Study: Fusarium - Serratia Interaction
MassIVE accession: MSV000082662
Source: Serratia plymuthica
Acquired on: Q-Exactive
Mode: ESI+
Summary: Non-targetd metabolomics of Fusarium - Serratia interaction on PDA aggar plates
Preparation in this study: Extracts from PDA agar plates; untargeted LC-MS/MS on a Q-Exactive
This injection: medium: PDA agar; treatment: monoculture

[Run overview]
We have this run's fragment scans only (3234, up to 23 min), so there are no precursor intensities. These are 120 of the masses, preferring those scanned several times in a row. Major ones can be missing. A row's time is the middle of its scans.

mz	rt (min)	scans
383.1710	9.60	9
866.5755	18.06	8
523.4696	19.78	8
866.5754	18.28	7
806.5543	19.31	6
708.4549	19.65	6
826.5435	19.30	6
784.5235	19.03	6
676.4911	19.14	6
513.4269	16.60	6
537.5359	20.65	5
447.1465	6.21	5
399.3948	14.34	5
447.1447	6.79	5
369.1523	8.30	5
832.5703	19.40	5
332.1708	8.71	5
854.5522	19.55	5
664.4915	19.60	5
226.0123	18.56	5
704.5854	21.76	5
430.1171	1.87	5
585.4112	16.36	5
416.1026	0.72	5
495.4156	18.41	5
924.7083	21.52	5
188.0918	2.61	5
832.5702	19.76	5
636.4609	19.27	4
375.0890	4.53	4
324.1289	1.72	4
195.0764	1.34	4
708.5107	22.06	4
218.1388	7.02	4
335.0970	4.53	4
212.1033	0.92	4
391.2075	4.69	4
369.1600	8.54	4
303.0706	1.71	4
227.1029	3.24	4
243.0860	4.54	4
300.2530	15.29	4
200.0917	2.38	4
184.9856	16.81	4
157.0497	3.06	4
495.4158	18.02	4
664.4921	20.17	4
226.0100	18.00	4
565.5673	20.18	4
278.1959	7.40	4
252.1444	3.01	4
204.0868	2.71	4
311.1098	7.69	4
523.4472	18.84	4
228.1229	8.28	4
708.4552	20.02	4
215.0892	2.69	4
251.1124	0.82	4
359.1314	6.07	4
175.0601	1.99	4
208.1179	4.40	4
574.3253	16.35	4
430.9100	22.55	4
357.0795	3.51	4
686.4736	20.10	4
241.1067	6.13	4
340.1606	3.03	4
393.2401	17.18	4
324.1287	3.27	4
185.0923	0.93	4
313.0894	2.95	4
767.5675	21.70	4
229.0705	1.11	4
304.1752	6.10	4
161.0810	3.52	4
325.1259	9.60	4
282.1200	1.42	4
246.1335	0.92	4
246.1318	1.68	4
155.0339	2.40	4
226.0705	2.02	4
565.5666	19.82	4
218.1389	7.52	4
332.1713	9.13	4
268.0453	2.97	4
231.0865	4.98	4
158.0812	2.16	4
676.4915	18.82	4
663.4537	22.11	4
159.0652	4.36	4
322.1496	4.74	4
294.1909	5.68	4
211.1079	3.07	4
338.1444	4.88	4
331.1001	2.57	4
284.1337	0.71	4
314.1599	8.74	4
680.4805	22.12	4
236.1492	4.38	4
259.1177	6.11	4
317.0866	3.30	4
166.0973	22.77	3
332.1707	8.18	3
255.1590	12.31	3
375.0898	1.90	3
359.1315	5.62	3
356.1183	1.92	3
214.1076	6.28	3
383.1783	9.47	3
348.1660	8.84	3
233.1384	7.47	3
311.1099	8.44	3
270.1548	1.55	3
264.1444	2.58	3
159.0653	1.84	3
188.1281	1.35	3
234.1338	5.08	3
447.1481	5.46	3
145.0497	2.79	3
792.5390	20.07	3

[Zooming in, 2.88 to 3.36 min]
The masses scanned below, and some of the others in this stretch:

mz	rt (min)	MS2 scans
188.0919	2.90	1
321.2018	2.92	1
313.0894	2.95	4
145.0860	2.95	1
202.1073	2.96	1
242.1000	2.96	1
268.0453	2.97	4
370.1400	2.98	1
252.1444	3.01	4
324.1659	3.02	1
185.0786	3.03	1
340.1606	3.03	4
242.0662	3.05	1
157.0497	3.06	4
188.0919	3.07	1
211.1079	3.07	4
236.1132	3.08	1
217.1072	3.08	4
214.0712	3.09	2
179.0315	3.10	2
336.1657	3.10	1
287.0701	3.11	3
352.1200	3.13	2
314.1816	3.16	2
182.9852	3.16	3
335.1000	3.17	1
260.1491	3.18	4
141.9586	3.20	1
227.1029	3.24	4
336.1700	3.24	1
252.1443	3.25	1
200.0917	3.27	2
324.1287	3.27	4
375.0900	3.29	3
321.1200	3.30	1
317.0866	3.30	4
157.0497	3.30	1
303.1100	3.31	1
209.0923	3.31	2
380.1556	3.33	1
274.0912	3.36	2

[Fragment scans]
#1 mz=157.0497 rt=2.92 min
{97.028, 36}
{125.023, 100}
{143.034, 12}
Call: Ion C7H9O4+, likely [M+H]+ of C7H8O4; structure open.
Assigned peaks: 97.028 C5H5O2+ (C2H4O2 lost) | 125.023 C6H5O3+ (CH4O lost) | 143.034 C6H7O4+ (CH2 lost)

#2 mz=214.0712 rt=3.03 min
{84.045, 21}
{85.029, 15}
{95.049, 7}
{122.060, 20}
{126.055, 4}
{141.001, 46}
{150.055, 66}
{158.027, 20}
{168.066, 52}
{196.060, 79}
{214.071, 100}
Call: Composition C9H12NO5+; not identified further.
Assigned peaks: 84.045 C4H6NO+ | 85.029 C4H5O2+ | 95.049 C6H7O+ | 122.060 C7H8NO+ (C2H4O4 lost) | 126.055 C6H8NO2+ (C3H4O3 lost) | 150.055 C8H8NO2+ (CH2O2 + H2O lost) | 168.066 C8H10NO3+ (CH2O2 lost) | 196.060 C9H10NO4+ (H2O lost) | 214.071 C9H12NO5+ (precursor)

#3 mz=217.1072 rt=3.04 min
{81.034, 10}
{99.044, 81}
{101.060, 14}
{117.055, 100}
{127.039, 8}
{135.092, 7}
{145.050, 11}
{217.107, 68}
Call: Composition C10H17O5+; not identified further.
Assigned peaks: 81.034 C5H5O+ | 99.044 C5H7O2+ | 101.060 C5H9O2+ | 117.055 C5H9O3+ | 127.039 C6H7O3+ (C4H10O2 lost) | 145.050 C6H9O4+ (C4H8O lost) | 217.107 C10H17O5+ (precursor)

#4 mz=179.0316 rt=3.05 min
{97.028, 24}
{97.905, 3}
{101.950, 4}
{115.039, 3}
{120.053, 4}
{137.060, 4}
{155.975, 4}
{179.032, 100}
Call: Elutes with scan 1, and the two masses fit one molecule, C7H8O4, as [M+H]+ there and [M+Na]+ here. That would make the ion C7H8NaO4+.
Assigned peaks: 97.028 C5H5O2+ (C2H3NaO2 lost) | 115.039 C5H7O3+ (C2HNaO lost) | 179.032 C7H8NaO4+ (precursor)

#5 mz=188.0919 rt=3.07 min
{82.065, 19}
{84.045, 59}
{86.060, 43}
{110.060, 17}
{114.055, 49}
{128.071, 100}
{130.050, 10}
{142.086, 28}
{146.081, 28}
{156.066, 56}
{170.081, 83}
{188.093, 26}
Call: Composition C8H14NO4+; not identified further.
Assigned peaks: 82.065 C5H8N+ | 84.045 C4H6NO+ | 86.060 C4H8NO+ | 110.060 C6H8NO+ (C2H6O3 lost) | 114.055 C5H8NO2+ (C3H6O2 lost) | 128.071 C6H10NO2+ (C2H4O2 lost) | 130.050 C5H8NO3+ (C3H6O lost) | 142.086 C7H12NO2+ (CH2O2 lost) | 146.081 C6H12NO3+ (C2H2O lost) | 156.066 C7H10NO3+ (CH4O lost) | 170.081 C8H12NO3+ (H2O lost) | 188.093 C8H14NO4+ (precursor)

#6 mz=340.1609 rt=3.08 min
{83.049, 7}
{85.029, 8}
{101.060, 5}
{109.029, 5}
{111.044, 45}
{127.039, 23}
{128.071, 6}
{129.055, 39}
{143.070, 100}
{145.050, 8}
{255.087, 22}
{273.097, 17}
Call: Ion C13H26NO9+, likely [M+NH4]+ of C13H22O9; structure open.
Assigned peaks: 83.049 C5H7O+ | 85.029 C4H5O2+ | 101.060 C5H9O2+ | 109.029 C6H5O2+ | 111.044 C6H7O2+ | 127.039 C6H7O3+ | 129.055 C6H9O3+ | 143.070 C7H11O3+ | 145.050 C6H9O4+ | 255.087 C12H15O6+ | 273.097 C12H17O7+

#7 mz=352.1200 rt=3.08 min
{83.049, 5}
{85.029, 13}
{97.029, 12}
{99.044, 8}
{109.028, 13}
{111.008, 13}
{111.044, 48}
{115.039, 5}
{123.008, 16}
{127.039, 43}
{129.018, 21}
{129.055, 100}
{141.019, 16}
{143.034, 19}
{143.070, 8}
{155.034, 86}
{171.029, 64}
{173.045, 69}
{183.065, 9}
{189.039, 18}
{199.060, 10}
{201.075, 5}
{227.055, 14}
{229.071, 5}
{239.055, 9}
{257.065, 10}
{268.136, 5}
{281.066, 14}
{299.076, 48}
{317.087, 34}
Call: Low-mass fragments fit 143.070 C7H11O3+, 141.019 C6H5O4+, 129.055 C6H9O3+, 127.039 C6H7O3+, 111.008 C5H3O3+, 109.028 C6H5O2+, 99.044 C5H7O2+, 97.029 C5H5O2+, 85.029 C4H5O2+. Ranked ion formulas (unconfirmed): C11H23NNaO10+ 0.14. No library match.

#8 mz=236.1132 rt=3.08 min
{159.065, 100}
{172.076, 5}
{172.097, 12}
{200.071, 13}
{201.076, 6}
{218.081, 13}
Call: [M+NH4]+ of C9H14O6; probably triacetin, CC(=O)OCC(COC(C)=O)OC(C)=O or a near isomer.
Assigned peaks: 159.065 C7H11O4+ (C2H7NO2 lost) | 172.097 C8H14NO3+ (CH2O2 + H2O lost)
Candidates for C9H14O6 [M+NH4]+, with the chance of each: triacetin, CC(=O)OCC(COC(C)=O)OC(C)=O: 0.45 | other: 0.55

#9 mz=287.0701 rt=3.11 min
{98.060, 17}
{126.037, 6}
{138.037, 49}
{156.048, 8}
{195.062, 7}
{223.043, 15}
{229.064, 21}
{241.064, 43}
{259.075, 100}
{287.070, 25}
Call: Ion C11H15N2O5S+, likely [M+H]+ of C11H14N2O5S; structure open.
Assigned peaks: 98.060 C5H8NO+ | 126.037 C6H8NS+ | 138.037 C7H8NS+ | 156.048 C7H10NOS+ | 229.064 C9H13N2O3S+ (C2H2O2 lost) | 241.064 C10H13N2O3S+ (CH2O2 lost) | 259.075 C10H15N2O4S+ (CO lost) | 287.070 C11H15N2O5S+ (precursor)

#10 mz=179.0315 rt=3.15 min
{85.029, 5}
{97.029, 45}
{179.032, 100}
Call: This mass peaks at the same time as that of scan 1, and together they fit one molecule, C7H8O4, as [M+H]+ there and [M+Na]+ here. That would make the ion C7H8NaO4+.
Assigned peaks: 85.029 C4H5O2+ (C3H3NaO2 lost) | 97.029 C5H5O2+ (C2H3NaO2 lost) | 179.032 C7H8NaO4+ (precursor)

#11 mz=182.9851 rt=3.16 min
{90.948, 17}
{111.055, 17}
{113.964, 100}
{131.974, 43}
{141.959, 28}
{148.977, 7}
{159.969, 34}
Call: Reads as inorganic or metal-containing ion.

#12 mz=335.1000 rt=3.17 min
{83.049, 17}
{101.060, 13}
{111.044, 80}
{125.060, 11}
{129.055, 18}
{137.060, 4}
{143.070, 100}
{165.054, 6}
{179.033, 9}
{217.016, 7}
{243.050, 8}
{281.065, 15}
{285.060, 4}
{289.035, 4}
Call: Low-mass fragments fit 143.070 C7H11O3+, 111.044 C6H7O2+, 101.060 C5H9O2+, 83.049 C5H7O+. No confident formula. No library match.

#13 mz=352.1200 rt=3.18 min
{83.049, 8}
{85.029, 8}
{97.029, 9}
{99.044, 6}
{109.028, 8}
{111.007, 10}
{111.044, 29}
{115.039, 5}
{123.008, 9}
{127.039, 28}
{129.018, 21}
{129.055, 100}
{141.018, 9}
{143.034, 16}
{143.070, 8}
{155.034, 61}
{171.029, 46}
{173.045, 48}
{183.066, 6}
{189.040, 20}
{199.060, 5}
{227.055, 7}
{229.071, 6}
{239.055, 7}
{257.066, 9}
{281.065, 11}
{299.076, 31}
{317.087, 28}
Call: Low-mass fragments fit 143.070 C7H11O3+, 111.044 C6H7O2+, 111.007 C5H3O3+, 109.028 C6H5O2+, 99.044 C5H7O2+, 97.029 C5H5O2+, 85.029 C4H5O2+, 83.049 C5H7O+. Ranked ion formulas (unconfirmed): C11H23NNaO10+ 0.10. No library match.

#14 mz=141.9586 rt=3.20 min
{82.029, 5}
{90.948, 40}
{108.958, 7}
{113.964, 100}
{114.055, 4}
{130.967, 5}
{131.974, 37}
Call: Reads as inorganic or metal-containing ion.

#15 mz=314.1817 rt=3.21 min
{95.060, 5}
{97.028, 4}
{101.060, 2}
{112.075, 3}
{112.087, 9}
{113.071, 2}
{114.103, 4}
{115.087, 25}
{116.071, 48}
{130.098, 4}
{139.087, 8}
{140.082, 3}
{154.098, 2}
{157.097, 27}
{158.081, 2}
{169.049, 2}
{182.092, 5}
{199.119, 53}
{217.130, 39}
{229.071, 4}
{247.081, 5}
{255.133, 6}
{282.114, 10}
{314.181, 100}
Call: Ion C13H24N5O4+, likely [M+H]+ of C13H23N5O4; structure open. Class: Polypeptides.
Assigned peaks: 95.060 C5H7N2+ | 97.028 C5H5O2+ | 101.060 C5H9O2+ | 112.075 C6H10NO+ | 112.087 C5H10N3+ | 113.071 C5H9N2O+ | 114.103 C5H12N3+ | 115.087 C5H11N2O+ | 116.071 C5H10NO2+ | 130.098 C5H12N3O+ | 139.087 C7H11N2O+ | 140.082 C6H10N3O+ | 154.098 C7H12N3O+ | 157.097 C7H13N2O2+ | 158.081 C7H12NO3+ | 169.049 C8H9O4+ | 182.092 C8H12N3O2+ | 199.119 C8H15N4O2+ | 217.130 C8H17N4O3+ (C5H7NO lost) | 314.181 C13H24N5O4+ (precursor)
Candidates for C13H23N5O4 [M+H]+, with the chance of each: CC(=O)NC(CCCNC(=N)N)C(=O)N1CCCC1C(=O)O (in silico): 0.21 | other: 0.79

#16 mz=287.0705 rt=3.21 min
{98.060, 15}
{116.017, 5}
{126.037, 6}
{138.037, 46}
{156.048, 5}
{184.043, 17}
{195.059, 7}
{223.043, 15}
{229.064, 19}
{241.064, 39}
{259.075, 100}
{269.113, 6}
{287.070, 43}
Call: Ion C11H15N2O5S+, likely [M+H]+ of C11H14N2O5S; structure open.
Assigned peaks: 98.060 C5H8NO+ | 116.017 C4H6NOS+ | 126.037 C6H8NS+ | 138.037 C7H8NS+ | 156.048 C7H10NOS+ | 184.043 C8H10NO2S+ | 195.059 C9H11N2OS+ (C2H4O4 lost) | 229.064 C9H13N2O3S+ (C2H2O2 lost) | 241.064 C10H13N2O3S+ (CH2O2 lost) | 259.075 C10H15N2O4S+ (CO lost) | 287.070 C11H15N2O5S+ (precursor)

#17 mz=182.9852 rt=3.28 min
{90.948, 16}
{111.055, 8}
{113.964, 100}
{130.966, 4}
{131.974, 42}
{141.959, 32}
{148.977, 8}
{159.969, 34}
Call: Reads as inorganic or metal-containing ion.

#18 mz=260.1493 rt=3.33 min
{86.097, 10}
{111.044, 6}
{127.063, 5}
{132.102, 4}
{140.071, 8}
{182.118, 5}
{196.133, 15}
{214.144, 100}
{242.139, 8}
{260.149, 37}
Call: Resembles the [M+H]+ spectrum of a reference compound (CC(C)CC(NCCCCCC(=O)O)C(=O)O, m/z 246.1700); the precursor differs by +O -H2. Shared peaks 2, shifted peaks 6. Likely C12H21NO5, observed as [M+H]+. Most simply CH2 oxidized to a carbonyl, position undetermined. Treat the relationship as a lead only.
Assigned peaks: 86.097 C5H12N+ | 111.044 C6H7O2+ | 132.102 C6H14NO2+ | 140.071 C7H10NO2+ | 196.133 C11H18NO2+ (CH2O2 + H2O lost) | 214.144 C11H20NO3+ (CH2O2 lost) | 260.149 C12H22NO5+ (precursor)

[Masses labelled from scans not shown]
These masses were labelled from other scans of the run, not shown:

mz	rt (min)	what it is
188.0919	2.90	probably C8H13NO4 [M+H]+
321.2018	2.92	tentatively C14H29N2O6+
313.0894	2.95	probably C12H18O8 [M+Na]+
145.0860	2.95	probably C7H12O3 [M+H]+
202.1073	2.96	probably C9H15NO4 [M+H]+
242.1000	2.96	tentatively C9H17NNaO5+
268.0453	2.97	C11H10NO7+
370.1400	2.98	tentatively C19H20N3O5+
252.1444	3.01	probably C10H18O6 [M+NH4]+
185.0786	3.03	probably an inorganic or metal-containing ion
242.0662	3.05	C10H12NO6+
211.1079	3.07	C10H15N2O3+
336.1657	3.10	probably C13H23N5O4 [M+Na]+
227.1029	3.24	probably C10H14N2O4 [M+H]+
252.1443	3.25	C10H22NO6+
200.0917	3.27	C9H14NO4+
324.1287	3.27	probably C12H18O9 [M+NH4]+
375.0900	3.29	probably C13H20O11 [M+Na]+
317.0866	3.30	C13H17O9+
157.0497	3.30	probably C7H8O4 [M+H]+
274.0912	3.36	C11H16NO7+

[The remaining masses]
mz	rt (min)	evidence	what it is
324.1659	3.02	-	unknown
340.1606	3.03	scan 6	probably C13H22O9 [M+NH4]+
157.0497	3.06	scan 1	probably C7H8O4 [M+H]+
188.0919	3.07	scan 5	C8H14NO4+
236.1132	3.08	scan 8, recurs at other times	likely triacetin or an isomer, C9H14O6 [M+NH4]+ (perhaps background, or a peak's tail)
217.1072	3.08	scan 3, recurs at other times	C10H17O5+ (perhaps background, or a peak's tail)
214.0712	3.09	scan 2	C9H12NO5+
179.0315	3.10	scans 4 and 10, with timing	probably [M+Na]+ of the molecule that gives 157.0497 (C7H8O4)
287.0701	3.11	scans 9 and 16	probably C11H14N2O5S [M+H]+
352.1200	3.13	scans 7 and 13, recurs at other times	unknown (perhaps background, or a peak's tail)
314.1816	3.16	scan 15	probably C13H23N5O4 [M+H]+
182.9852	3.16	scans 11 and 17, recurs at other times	probably an inorganic or metal-containing ion (perhaps background, or a peak's tail)
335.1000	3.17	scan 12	unknown
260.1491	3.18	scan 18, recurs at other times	probably C12H21NO5 [M+H]+ (perhaps background, or a peak's tail)
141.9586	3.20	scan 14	probably an inorganic or metal-containing ion
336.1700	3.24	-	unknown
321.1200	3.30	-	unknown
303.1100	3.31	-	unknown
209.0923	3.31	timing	probably [M+H-H2O]+ of the molecule that gives 227.1029 (C10H14N2O4)
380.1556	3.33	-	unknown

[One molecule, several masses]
- At 3.06 min, 2 masses probably come from one molecule, C7H8O4: 157.0497 [M+H]+ and 179.0315 [M+Na]+.
- At 3.24 min, 2 masses probably come from one molecule, C10H14N2O4: 227.1029 [M+H]+ and 209.0923 [M+H-H2O]+.